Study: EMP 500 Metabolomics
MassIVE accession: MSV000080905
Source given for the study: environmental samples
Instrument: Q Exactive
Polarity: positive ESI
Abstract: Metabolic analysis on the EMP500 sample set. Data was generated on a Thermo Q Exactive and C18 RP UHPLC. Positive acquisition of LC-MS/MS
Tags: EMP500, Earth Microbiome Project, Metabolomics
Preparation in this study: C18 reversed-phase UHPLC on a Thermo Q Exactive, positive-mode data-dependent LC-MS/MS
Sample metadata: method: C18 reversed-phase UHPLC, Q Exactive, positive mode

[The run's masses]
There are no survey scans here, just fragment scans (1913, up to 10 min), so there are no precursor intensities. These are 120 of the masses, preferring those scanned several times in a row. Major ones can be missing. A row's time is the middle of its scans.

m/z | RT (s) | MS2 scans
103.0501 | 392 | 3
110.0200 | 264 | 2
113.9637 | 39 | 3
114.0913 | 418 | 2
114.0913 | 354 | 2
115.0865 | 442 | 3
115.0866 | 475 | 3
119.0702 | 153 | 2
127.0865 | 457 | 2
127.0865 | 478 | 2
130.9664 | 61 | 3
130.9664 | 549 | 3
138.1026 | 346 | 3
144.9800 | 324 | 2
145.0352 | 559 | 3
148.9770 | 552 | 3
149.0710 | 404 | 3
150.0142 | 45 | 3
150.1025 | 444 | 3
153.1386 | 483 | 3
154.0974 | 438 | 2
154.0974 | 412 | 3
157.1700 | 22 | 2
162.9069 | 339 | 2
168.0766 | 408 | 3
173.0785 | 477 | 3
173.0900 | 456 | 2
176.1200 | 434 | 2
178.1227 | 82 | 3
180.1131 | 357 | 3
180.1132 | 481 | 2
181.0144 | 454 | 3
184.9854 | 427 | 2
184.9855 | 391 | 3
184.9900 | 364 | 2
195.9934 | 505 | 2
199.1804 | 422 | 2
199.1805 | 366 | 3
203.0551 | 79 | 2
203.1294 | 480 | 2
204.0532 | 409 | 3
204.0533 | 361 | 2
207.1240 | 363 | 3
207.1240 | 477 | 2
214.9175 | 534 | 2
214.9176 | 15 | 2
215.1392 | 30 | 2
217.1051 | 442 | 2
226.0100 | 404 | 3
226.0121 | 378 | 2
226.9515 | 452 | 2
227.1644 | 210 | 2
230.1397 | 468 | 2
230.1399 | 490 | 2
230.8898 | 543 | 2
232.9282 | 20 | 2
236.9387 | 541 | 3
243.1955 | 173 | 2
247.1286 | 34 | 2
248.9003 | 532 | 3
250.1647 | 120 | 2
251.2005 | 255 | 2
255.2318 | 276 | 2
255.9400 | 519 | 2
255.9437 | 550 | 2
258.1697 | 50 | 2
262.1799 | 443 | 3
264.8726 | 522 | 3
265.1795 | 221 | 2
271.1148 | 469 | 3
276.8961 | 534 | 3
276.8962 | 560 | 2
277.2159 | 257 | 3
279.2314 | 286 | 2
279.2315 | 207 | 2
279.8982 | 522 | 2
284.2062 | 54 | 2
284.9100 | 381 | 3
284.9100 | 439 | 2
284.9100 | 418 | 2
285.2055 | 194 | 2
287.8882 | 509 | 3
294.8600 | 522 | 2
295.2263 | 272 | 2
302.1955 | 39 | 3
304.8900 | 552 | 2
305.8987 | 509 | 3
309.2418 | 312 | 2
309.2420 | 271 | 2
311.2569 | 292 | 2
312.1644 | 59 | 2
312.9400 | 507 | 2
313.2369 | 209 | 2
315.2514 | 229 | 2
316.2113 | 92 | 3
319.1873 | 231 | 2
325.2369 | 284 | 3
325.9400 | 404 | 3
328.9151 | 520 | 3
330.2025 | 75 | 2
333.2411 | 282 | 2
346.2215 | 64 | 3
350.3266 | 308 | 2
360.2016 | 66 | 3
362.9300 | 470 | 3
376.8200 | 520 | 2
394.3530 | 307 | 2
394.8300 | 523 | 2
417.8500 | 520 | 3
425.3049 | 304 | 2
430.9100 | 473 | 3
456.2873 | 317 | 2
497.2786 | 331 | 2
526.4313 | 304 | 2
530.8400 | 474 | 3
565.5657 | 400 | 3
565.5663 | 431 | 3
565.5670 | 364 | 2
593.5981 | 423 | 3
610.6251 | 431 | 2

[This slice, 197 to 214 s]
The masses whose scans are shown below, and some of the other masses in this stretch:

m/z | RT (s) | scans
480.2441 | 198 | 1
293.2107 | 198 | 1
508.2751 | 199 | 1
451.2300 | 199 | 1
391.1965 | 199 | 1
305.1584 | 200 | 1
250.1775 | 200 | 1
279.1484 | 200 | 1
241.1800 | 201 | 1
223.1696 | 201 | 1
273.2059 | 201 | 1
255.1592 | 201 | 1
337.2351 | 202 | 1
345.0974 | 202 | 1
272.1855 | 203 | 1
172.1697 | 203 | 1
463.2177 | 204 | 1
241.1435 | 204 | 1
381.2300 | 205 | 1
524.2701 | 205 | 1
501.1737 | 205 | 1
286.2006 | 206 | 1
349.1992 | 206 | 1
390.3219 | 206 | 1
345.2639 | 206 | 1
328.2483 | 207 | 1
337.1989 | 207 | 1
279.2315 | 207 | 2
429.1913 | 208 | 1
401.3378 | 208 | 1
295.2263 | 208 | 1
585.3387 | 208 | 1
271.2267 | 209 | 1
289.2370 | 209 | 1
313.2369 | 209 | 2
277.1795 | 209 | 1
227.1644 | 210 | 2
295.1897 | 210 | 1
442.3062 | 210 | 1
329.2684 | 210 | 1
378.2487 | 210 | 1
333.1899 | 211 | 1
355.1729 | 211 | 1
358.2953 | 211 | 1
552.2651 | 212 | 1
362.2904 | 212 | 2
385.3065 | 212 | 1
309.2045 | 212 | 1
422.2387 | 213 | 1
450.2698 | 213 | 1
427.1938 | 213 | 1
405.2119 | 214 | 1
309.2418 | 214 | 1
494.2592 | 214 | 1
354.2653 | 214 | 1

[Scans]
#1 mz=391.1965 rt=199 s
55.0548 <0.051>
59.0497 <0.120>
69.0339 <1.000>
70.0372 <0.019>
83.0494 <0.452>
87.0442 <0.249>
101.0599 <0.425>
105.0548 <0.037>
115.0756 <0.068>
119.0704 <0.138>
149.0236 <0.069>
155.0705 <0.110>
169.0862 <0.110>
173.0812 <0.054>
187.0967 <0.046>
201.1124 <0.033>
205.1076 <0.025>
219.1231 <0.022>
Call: Likely formula C18H30O9 ([M+H]+, ion C18H31O9+).
Assigned peaks: 187.0967: C9H15O4+ | 173.0812: C8H13O4+ | 169.0862: C9H13O3+ | 155.0705: C8H11O3+ | 149.0236: C8H5O3+ | 119.0704: C5H11O3+ | 115.0756: C6H11O2+ | 101.0599: C5H9O2+ | 87.0442: C4H7O2+ | 83.0494: C5H7O+ | 69.0339: C4H5O+ | 59.0497: C3H7O+ | 55.0548: C4H7+

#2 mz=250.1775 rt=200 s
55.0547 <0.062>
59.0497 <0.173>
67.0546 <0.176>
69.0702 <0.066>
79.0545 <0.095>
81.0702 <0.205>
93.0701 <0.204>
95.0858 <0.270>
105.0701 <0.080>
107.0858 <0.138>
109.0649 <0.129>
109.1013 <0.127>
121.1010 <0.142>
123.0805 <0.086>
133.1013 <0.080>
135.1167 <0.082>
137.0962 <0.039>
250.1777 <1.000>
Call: Ion formula C13H25NNaO2+; adduct and structure open. This ion alone may not settle the call.
Assigned peaks: 250.1777: C13H25NNaO2+ precursor | 137.0962: C9H13O+ | 135.1167: C10H15+ | 133.1013: C10H13+ | 123.0805: C8H11O+ | 121.1010: C9H13+ | 109.1013: C8H13+ | 109.0649: C7H9O+ | 107.0858: C8H11+ | 105.0701: C8H9+ | 95.0858: C7H11+ | 93.0701: C7H9+ | 81.0702: C6H9+ | 79.0545: C6H7+ | 69.0702: C5H9+ | 67.0546: C5H7+ | 59.0497: C3H7O+ | 55.0547: C4H7+

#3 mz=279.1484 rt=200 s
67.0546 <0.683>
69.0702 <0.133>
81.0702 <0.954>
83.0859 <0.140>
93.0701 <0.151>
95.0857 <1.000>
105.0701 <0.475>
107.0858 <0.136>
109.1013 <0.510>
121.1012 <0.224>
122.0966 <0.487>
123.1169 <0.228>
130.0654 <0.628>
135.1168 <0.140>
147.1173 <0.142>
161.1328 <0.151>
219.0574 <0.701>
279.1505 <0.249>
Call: Likely formula C18H18N2O ([M+H]+, ion C18H19N2O+). Class: Indoles and derivatives.
Chance of each structure for C18H18N2O [M+H]+: 18% 2-(1H-indol-3-yl)-N-(2-phenylethyl)acetamide, O=C(Cc1c[nH]c2ccccc12)NCCc1ccccc1 (in silico) | 82% not listed
Assigned peaks: 279.1505: C18H19N2O+ precursor | 147.1173: C11H15+ | 135.1168: C10H15+ | 130.0654: C9H8N+ | 122.0966: C8H12N+ | 121.1012: C9H13+ | 109.1013: C8H13+ | 107.0858: C8H11+ | 105.0701: C8H9+ | 95.0857: C7H11+ | 93.0701: C7H9+ | 83.0859: C6H11+ | 81.0702: C6H9+ | 69.0702: C5H9+ | 67.0546: C5H7+

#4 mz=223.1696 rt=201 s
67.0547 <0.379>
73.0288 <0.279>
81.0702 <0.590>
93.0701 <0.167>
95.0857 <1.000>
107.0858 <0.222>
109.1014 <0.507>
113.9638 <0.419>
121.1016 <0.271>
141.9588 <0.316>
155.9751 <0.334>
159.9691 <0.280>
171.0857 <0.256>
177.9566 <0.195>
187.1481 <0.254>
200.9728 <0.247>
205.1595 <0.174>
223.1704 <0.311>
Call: Ion formula C14H23O2+; adduct and structure open.
Assigned peaks: 223.1704: C14H23O2+ precursor | 205.1595: C14H21O+ (H2O lost) | 187.1481: C14H19+ (2 H2O lost) | 121.1016: C9H13+ | 109.1014: C8H13+ | 107.0858: C8H11+ | 95.0857: C7H11+ | 93.0701: C7H9+ | 81.0702: C6H9+ | 73.0288: C3H5O2+ | 67.0547: C5H7+

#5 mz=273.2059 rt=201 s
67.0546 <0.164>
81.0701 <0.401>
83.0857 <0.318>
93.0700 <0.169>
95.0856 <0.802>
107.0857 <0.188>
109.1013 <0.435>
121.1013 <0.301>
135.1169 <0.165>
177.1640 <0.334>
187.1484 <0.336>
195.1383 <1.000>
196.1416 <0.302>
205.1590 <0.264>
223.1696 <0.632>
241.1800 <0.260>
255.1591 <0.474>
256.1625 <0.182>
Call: Tentatively the lipid FA 14:1;O2 methyl ester (C15H28O4, [M+H]+).
Assigned peaks: 241.1800: C14H25O3+ (CH4O lost) | 223.1696: C14H23O2+ | 205.1590: C14H21O+ | 195.1383: C12H19O2+ | 187.1484: C14H19+ | 177.1640: C13H21+ | 135.1169: C10H15+ | 121.1013: C9H13+ | 109.1013: C8H13+ | 107.0857: C8H11+ | 95.0856: C7H11+ | 93.0700: C7H9+ | 83.0857: C6H11+ | 81.0701: C6H9+ | 67.0546: C5H7+

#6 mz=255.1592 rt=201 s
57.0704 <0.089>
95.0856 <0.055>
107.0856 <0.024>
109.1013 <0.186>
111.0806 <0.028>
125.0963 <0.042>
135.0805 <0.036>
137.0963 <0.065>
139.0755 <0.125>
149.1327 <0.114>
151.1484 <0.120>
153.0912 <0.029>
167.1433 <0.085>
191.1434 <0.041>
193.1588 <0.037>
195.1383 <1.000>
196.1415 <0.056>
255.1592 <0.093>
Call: Ion formula C14H23O4+; adduct and structure open.
Assigned peaks: 255.1592: C14H23O4+ precursor | 195.1383: C12H19O2+ (C2H4O2 lost) | 191.1434: C13H19O+ (CH2O2 + H2O lost) | 167.1433: C11H19O+ (C3H4O3 lost) | 151.1484: C11H19+ | 149.1327: C11H17+ | 139.0755: C8H11O2+ | 137.0963: C9H13O+ | 125.0963: C8H13O+ | 109.1013: C8H13+ | 95.0856: C7H11+ | 57.0704: C4H9+

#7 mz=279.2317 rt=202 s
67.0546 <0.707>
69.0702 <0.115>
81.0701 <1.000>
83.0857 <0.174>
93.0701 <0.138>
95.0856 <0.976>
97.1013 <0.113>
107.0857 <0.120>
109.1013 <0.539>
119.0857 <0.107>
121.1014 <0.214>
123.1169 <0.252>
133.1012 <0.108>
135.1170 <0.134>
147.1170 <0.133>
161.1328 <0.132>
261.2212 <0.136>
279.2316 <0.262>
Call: Ion formula C18H31O2+; adduct and structure open. Possibly formed in the source.
Assigned peaks: 279.2316: C18H31O2+ precursor | 261.2212: C18H29O+ (H2O lost) | 161.1328: C12H17+ | 147.1170: C11H15+ | 135.1170: C10H15+ | 133.1012: C10H13+ | 123.1169: C9H15+ | 121.1014: C9H13+ | 119.0857: C9H11+ | 109.1013: C8H13+ | 107.0857: C8H11+ | 97.1013: C7H13+ | 95.0856: C7H11+ | 93.0701: C7H9+ | 83.0857: C6H11+ | 81.0701: C6H9+ | 69.0702: C5H9+ | 67.0546: C5H7+

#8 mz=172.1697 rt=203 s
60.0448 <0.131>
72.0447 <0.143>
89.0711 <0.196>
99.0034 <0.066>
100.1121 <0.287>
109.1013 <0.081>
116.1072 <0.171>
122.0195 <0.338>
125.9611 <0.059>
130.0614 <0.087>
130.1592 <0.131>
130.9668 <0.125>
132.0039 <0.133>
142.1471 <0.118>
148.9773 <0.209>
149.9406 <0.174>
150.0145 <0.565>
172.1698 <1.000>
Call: Likely formula C10H21NO ([M+H]+, ion C10H22NO+).

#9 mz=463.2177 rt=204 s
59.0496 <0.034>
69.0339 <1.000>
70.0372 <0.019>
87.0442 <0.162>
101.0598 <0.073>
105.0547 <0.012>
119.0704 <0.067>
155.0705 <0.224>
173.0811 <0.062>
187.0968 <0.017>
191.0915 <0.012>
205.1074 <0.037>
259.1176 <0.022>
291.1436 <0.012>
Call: Ion formula C21H35O11+; adduct and structure open. Class: Carboxylic acids and derivatives.
Assigned peaks: 173.0811: C8H13O4+ | 155.0705: C8H11O3+ | 119.0704: C5H11O3+ | 101.0598: C5H9O2+ | 87.0442: C4H7O2+ | 69.0339: C4H5O+

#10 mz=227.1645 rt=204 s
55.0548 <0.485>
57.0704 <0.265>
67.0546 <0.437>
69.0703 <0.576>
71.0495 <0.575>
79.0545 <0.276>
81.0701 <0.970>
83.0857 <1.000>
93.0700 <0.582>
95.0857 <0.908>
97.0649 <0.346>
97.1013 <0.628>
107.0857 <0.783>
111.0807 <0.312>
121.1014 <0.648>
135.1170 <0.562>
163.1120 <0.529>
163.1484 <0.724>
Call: Ion formula C13H23O3+; adduct and structure open.
Assigned peaks: 163.1484: C12H19+ (CH2O2 + H2O lost) | 163.1120: C11H15O+ | 135.1170: C10H15+ (C3H8O3 lost) | 121.1014: C9H13+ | 111.0807: C7H11O+ | 107.0857: C8H11+ | 97.1013: C7H13+ | 97.0649: C6H9O+ | 95.0857: C7H11+ | 93.0700: C7H9+ | 83.0857: C6H11+ | 81.0701: C6H9+ | 79.0545: C6H7+ | 71.0495: C4H7O+ | 69.0703: C5H9+ | 67.0546: C5H7+ | 57.0704: C4H9+ | 55.0548: C4H7+

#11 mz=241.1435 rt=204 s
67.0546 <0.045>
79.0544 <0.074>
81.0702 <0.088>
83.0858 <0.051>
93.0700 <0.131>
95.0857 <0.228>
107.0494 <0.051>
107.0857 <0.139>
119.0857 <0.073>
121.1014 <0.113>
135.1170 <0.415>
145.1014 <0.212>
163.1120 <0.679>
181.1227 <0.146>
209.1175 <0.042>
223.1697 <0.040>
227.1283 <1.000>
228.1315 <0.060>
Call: Likely formula C13H20O4 ([M+H]+, ion C13H21O4+).
Assigned peaks: 227.1283: C12H19O4+ (CH2 lost) | 209.1175: C12H17O3+ (CH4O lost) | 181.1227: C11H17O2+ (C2H4O2 lost) | 163.1120: C11H15O+ (C2H6O3 lost) | 145.1014: C11H13+ | 135.1170: C10H15+ | 121.1014: C9H13+ | 119.0857: C9H11+ | 107.0857: C8H11+ | 107.0494: C7H7O+ | 95.0857: C7H11+ | 93.0700: C7H9+ | 83.0858: C6H11+ | 81.0702: C6H9+ | 79.0544: C6H7+ | 67.0546: C5H7+

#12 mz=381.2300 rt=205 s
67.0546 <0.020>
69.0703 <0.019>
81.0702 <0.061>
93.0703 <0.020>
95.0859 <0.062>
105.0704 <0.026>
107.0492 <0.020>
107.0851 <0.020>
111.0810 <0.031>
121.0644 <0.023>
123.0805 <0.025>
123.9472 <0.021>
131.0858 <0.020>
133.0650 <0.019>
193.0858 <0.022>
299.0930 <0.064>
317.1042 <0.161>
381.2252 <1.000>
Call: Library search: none. No confident formula. By mass alone: 131.0858 C10H11+, 111.0810 C7H11O+, 107.0851 C8H11+, 105.0704 C8H9+, 95.0859 C7H11+, 93.0703 C7H9+, 81.0702 C6H9+, 69.0703 C5H9+, 67.0546 C5H7+.

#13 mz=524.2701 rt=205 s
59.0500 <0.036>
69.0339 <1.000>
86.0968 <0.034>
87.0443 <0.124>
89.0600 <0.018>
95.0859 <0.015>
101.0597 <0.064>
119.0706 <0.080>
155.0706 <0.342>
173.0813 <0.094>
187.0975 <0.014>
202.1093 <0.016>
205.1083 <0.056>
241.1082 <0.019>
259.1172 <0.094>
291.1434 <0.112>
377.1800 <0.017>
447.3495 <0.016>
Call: Likely formula C23H38O12 ([M+NH4]+, ion C23H42NO12+). Class: Carboxylic acids and derivatives.
Assigned peaks: 291.1434: C13H23O7+ | 259.1172: C12H19O6+ | 205.1083: C9H17O5+ | 173.0813: C8H13O4+ | 155.0706: C8H11O3+ | 119.0706: C5H11O3+ | 101.0597: C5H9O2+ | 87.0443: C4H7O2+ | 69.0339: C4H5O+

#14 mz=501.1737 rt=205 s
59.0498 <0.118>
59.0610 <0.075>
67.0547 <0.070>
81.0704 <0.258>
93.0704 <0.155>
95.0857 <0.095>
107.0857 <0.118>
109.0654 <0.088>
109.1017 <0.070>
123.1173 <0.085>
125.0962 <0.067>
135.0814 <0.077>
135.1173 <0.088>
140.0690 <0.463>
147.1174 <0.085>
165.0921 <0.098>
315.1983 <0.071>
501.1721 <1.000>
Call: Likely formula C21H34O11 ([M+K]+, ion C21H34KO11+). This ion alone may not settle the call.
Assigned peaks: 501.1721: C21H34KO11+ precursor | 165.0921: C10H13O2+ | 147.1174: C11H15+ | 135.1173: C10H15+ | 135.0814: C9H11O+ | 125.0962: C8H13O+ | 123.1173: C9H15+ | 109.1017: C8H13+ | 109.0654: C7H9O+ | 107.0857: C8H11+ | 95.0857: C7H11+ | 93.0704: C7H9+ | 81.0704: C6H9+ | 67.0547: C5H7+ | 59.0498: C3H7O+

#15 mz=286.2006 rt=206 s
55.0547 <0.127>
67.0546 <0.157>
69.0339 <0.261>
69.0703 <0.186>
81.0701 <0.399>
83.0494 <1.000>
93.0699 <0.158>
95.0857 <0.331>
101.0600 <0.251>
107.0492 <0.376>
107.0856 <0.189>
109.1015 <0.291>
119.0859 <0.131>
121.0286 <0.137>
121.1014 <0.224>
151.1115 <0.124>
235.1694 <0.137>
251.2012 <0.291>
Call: Likely formula C15H24O4 ([M+NH4]+, ion C15H28NO4+).
Assigned peaks: 151.1115: C10H15O+ | 121.1014: C9H13+ | 121.0286: C7H5O2+ | 119.0859: C9H11+ | 109.1015: C8H13+ | 107.0856: C8H11+ | 107.0492: C7H7O+ | 101.0600: C5H9O2+ | 95.0857: C7H11+ | 93.0699: C7H9+ | 83.0494: C5H7O+ | 81.0701: C6H9+ | 69.0703: C5H9+ | 69.0339: C4H5O+ | 67.0546: C5H7+ | 55.0547: C4H7+

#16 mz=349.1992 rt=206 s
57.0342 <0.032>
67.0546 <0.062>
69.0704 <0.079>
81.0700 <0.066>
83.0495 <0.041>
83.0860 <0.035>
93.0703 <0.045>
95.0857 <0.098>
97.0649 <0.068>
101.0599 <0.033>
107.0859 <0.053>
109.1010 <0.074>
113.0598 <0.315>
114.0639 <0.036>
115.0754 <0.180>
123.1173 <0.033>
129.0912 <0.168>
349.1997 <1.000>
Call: Likely formula C20H28O5 ([M+H]+, ion C20H29O5+). A better scan would help confirm this.
Assigned peaks: 349.1997: C20H29O5+ precursor | 129.0912: C7H13O2+ | 123.1173: C9H15+ | 115.0754: C6H11O2+ | 113.0598: C6H9O2+ | 109.1010: C8H13+ | 107.0859: C8H11+ | 101.0599: C5H9O2+ | 97.0649: C6H9O+ | 95.0857: C7H11+ | 93.0703: C7H9+ | 83.0860: C6H11+ | 83.0495: C5H7O+ | 81.0700: C6H9+ | 69.0704: C5H9+ | 67.0546: C5H7+ | 57.0342: C3H5O+

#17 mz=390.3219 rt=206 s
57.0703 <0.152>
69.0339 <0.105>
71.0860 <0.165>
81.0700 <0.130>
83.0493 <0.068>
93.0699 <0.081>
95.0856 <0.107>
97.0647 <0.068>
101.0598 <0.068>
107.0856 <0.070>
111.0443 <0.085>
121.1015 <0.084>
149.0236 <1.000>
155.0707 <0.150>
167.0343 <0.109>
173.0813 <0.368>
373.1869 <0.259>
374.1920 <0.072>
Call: Ion formula probably C21H44NO5+. A better scan would help confirm this.

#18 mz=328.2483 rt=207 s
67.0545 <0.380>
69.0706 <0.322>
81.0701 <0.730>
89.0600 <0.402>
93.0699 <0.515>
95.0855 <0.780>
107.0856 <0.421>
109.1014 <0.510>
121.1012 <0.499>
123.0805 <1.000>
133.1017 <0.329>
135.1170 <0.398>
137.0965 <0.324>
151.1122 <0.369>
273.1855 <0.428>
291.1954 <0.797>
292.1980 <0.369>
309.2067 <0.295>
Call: Likely formula C18H30O4 ([M+NH4]+, ion C18H34NO4+).
Assigned peaks: 151.1122: C10H15O+ | 137.0965: C9H13O+ | 135.1170: C10H15+ | 133.1017: C10H13+ | 123.0805: C8H11O+ | 121.1012: C9H13+ | 109.1014: C8H13+ | 107.0856: C8H11+ | 95.0855: C7H11+ | 93.0699: C7H9+ | 81.0701: C6H9+ | 69.0706: C5H9+ | 67.0545: C5H7+

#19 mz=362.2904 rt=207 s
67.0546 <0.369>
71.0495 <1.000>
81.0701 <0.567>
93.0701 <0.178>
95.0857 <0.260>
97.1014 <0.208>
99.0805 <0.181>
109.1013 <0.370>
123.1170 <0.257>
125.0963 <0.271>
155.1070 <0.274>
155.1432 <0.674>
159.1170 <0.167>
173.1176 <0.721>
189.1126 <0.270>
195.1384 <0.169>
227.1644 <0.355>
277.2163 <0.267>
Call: Tentatively the lipid FA 19:1;O3 (C19H36O5, [M+NH4]+).
Assigned peaks: 277.2163: C18H29O2+ | 195.1384: C12H19O2+ | 189.1126: C9H17O4+ | 173.1176: C9H17O3+ | 159.1170: C12H15+ | 155.1432: C10H19O+ | 155.1070: C9H15O2+ | 125.0963: C8H13O+ | 123.1170: C9H15+ | 109.1013: C8H13+ | 99.0805: C6H11O+ | 97.1014: C7H13+ | 95.0857: C7H11+ | 93.0701: C7H9+ | 81.0701: C6H9+ | 71.0495: C4H7O+ | 67.0546: C5H7+

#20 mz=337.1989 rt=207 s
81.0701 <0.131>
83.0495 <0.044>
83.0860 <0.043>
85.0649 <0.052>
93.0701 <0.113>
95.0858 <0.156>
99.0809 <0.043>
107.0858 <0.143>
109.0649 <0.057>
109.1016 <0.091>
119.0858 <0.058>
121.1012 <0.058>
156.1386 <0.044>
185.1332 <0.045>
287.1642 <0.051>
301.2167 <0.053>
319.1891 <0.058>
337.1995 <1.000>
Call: Ion formula probably C19H29O5+. A better scan would help confirm this.
Assigned peaks: 337.1995: C19H29O5+ precursor | 319.1891: C19H27O4+ (H2O lost) | 287.1642: C18H23O3+ | 185.1332: C14H17+ | 121.1012: C9H13+ | 119.0858: C9H11+ | 109.1016: C8H13+ | 109.0649: C7H9O+ | 107.0858: C8H11+ | 99.0809: C6H11O+ | 95.0858: C7H11+ | 93.0701: C7H9+ | 85.0649: C5H9O+ | 83.0860: C6H11+ | 83.0495: C5H7O+ | 81.0701: C6H9+

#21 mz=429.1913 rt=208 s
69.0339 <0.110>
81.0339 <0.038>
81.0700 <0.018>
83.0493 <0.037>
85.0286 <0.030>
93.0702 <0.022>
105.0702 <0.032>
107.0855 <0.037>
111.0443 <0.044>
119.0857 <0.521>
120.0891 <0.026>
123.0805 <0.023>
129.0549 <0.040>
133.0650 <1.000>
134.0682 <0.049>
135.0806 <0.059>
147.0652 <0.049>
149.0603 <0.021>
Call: Ion formula probably C24H29O7+.
Assigned peaks: 147.0652: C6H11O4+ | 135.0806: C9H11O+ | 133.0650: C9H9O+ | 129.0549: C6H9O3+ | 119.0857: C9H11+ | 111.0443: C6H7O2+ | 69.0339: C4H5O+

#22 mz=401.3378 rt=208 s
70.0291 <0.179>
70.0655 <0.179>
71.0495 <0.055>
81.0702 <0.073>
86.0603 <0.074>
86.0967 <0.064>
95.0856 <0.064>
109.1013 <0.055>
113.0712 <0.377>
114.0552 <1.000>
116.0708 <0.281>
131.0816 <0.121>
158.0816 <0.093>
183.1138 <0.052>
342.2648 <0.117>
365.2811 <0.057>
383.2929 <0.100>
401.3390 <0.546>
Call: Ion formula C22H45N2O4+; adduct and structure open.
Assigned peaks: 401.3390: C22H45N2O4+ precursor | 342.2648: C19H36NO4+ (C3H9N lost) | 183.1138: C9H15N2O2+ | 158.0816: C7H12NO3+ | 131.0816: C5H11N2O2+ | 116.0708: C5H10NO2+ | 114.0552: C5H8NO2+ | 113.0712: C5H9N2O+ | 109.1013: C8H13+ | 95.0856: C7H11+ | 86.0967: C5H12N+ | 86.0603: C4H8NO+ | 81.0702: C6H9+ | 71.0495: C4H7O+ | 70.0655: C4H8N+ | 70.0291: C3H4NO+

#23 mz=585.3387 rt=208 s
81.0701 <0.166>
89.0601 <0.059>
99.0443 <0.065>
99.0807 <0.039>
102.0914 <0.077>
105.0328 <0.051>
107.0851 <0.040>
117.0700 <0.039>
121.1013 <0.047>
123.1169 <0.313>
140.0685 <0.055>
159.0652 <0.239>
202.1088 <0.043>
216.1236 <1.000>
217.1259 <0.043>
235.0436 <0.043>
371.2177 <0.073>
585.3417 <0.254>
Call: Ion formula probably C29H49N2O10+.
Assigned peaks: 585.3417: C29H49N2O10+ precursor | 371.2177: C18H31N2O6+ | 216.1236: C10H18NO4+ | 202.1088: C9H16NO4+ | 159.0652: C7H11O4+ | 123.1169: C9H15+ | 121.1013: C9H13+ | 105.0328: C7H5O+ | 102.0914: C5H12NO+ | 99.0443: C5H7O2+ | 89.0601: C4H9O2+ | 81.0701: C6H9+

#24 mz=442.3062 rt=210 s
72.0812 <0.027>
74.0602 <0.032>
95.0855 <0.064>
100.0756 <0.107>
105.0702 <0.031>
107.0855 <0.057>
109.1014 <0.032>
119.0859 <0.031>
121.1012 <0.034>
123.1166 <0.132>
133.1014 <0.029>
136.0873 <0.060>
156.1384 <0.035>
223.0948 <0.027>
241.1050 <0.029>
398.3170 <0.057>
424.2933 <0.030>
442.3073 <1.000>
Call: Ion formula probably C26H40N3O3+.
Assigned peaks: 442.3073: C26H40N3O3+ precursor | 398.3170: C25H40N3O+ (CO2 lost) | 223.0948: C10H13N3O3+• | 156.1384: C9H18NO+ | 136.0873: C7H10N3+ | 133.1014: C10H13+ | 123.1166: C9H15+ | 121.1012: C9H13+ | 119.0859: C9H11+ | 109.1014: C8H13+ | 107.0855: C8H11+ | 105.0702: C8H9+ | 100.0756: C5H10NO+ | 95.0855: C7H11+ | 74.0602: C3H8NO+ | 72.0812: C4H10N+

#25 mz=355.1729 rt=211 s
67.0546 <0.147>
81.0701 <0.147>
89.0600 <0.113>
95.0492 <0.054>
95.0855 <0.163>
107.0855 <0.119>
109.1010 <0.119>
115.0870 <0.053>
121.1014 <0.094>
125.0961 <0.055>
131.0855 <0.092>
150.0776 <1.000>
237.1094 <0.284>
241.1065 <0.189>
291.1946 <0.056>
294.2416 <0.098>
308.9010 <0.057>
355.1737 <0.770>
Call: Likely formula C16H28O7 ([M+Na]+, ion C16H28NaO7+). A better scan would help confirm this.
Assigned peaks: 355.1737: C16H28NaO7+ precursor | 241.1065: C12H17O5+ | 237.1094: C11H18NaO4+ | 131.0855: C10H11+ | 125.0961: C8H13O+ | 121.1014: C9H13+ | 109.1010: C8H13+ | 107.0855: C8H11+ | 95.0855: C7H11+ | 95.0492: C6H7O+ | 89.0600: C4H9O2+ | 81.0701: C6H9+ | 67.0546: C5H7+

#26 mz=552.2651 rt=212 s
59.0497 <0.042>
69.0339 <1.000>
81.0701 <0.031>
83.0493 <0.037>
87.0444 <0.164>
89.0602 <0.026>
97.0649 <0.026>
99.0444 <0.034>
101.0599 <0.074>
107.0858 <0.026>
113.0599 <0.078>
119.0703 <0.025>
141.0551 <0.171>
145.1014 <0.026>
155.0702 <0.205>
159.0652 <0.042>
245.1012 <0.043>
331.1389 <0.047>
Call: Ion formula probably C24H42NO13+.
Assigned peaks: 331.1389: C15H23O8+ | 245.1012: C11H17O6+ | 159.0652: C7H11O4+ | 155.0702: C8H11O3+ | 141.0551: C7H9O3+ | 113.0599: C6H9O2+ | 101.0599: C5H9O2+ | 87.0444: C4H7O2+ | 69.0339: C4H5O+ | 59.0497: C3H7O+

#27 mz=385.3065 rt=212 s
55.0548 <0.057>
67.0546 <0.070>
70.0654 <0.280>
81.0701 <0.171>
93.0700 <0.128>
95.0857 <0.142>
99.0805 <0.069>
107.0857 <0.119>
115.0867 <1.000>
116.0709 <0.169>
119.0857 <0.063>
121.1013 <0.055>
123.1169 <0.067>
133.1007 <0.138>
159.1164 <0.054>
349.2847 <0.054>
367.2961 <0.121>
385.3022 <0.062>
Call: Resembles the [M+H]+ spectrum of FA 16:1 amide of ornithine (m/z 369.3112); the precursor differs by +O. (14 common, 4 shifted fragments) Likely C21H40N2O4, observed as [M+H]+. The formula is firmer than the structure.
Assigned peaks: 385.3022: C21H41N2O4+ precursor | 367.2961: C21H39N2O3+ (H2O lost) | 349.2847: C21H37N2O2+ (2 H2O lost) | 159.1164: C12H15+ | 133.1007: C10H13+ | 123.1169: C9H15+ | 121.1013: C9H13+ | 119.0857: C9H11+ | 116.0709: C5H10NO2+ | 115.0867: C5H11N2O+ | 107.0857: C8H11+ | 99.0805: C6H11O+ | 95.0857: C7H11+ | 93.0700: C7H9+ | 81.0701: C6H9+ | 70.0654: C4H8N+ | 67.0546: C5H7+ | 55.0548: C4H7+

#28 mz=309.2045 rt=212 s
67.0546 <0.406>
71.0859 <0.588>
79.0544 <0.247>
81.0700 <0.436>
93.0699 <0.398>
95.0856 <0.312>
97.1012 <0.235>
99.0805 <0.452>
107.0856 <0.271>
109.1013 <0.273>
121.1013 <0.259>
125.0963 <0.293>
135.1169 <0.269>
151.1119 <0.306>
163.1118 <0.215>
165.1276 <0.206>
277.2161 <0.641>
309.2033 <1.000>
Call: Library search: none. Candidate ion formulas, none certain: C18H29O4+ 0.86. Under C18H29O4+: assigned product ions: 165.1276 C11H17O+, 163.1118 C11H15O+, 151.1119 C10H15O+, 135.1169 C10H15+, 125.0963 C8H13O+, 121.1013 C9H13+, 109.1013 C8H13+, 107.0856 C8H11+, 99.0805 C6H11O+, 97.1012 C7H13+, 95.0856 C7H11+, 93.0699 C7H9+, 81.0700 C6H9+, 79.0544 C6H7+, 71.0859 C5H11+, 67.0546 C5H7+.

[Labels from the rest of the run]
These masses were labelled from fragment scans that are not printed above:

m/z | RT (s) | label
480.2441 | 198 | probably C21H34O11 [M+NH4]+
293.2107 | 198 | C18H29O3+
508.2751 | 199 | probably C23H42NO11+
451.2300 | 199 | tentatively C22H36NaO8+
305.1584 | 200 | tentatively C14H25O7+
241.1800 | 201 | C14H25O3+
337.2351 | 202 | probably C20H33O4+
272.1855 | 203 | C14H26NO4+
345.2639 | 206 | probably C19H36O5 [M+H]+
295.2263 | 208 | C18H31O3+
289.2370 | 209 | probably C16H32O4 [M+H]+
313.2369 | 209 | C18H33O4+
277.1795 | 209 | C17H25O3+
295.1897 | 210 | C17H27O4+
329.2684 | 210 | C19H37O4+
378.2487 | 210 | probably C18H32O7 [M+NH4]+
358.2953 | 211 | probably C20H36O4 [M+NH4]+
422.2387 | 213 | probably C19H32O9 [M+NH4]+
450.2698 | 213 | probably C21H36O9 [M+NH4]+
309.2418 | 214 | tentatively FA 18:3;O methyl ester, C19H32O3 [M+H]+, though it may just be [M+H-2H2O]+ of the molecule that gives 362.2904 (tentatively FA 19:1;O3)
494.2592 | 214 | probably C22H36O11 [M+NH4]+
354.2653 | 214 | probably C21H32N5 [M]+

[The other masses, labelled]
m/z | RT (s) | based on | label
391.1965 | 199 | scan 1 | probably C18H30O9 [M+H]+
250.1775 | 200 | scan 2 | probably C13H25NNaO2+
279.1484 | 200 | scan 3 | probably C18H18N2O [M+H]+
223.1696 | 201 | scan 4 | C14H23O2+
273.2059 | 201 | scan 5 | tentatively FA 14:1;O2 methyl ester, C15H28O4 [M+H]+
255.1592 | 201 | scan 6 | C14H23O4+
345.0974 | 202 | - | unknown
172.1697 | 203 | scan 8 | probably C10H21NO [M+H]+
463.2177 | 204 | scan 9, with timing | probably [M+H]+ of the molecule that gives 501.1737 (C21H34O11)
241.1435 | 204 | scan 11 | probably C13H20O4 [M+H]+
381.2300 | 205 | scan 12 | unknown
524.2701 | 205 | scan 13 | probably C23H38O12 [M+NH4]+
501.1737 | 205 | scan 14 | probably C21H34O11 [M+K]+
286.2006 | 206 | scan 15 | probably C15H24O4 [M+NH4]+
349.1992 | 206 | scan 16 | probably C20H28O5 [M+H]+
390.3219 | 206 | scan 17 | tentatively C21H44NO5+
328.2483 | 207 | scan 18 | probably C18H30O4 [M+NH4]+
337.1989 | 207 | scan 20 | tentatively C19H29O5+
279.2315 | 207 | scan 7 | C18H31O2+
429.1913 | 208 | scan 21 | tentatively C24H29O7+
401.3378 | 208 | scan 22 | C22H45N2O4+
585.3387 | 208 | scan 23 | tentatively C29H49N2O10+
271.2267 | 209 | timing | probably [M+H-H2O]+ of the molecule that gives 289.2370 (C16H32O4)
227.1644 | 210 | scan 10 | C13H23O3+
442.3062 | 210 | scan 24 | tentatively C26H40N3O3+
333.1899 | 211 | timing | probably [M+H]+ of the molecule that gives 355.1729 (C16H28O7)
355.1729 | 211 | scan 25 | probably C16H28O7 [M+Na]+
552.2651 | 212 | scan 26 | tentatively C24H42NO13+
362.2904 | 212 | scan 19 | tentatively FA 19:1;O3, C19H36O5 [M+NH4]+
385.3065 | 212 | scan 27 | probably C21H40N2O4 [M+H]+
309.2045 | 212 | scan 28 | unknown
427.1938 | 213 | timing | probably [M+Na]+ of the molecule that gives 422.2387 (C19H32O9)
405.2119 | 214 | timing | probably [M+H]+ of the molecule that gives 422.2387 (C19H32O9)

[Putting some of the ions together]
- At 205 s, 2 masses probably come from one molecule, C21H34O11: 501.1737 [M+K]+ and 463.2177 [M+H]+.
- At 209 s, 2 masses probably come from one molecule, C16H32O4: 289.2370 [M+H]+ and 271.2267 [M+H-H2O]+.
- At 211 s, 2 masses probably come from one molecule, C16H28O7: 355.1729 [M+Na]+ and 333.1899 [M+H]+.
- At 213 s, 3 masses probably come from one molecule, C19H32O9: 422.2387 [M+NH4]+, 405.2119 [M+H]+ and 427.1938 [M+Na]+.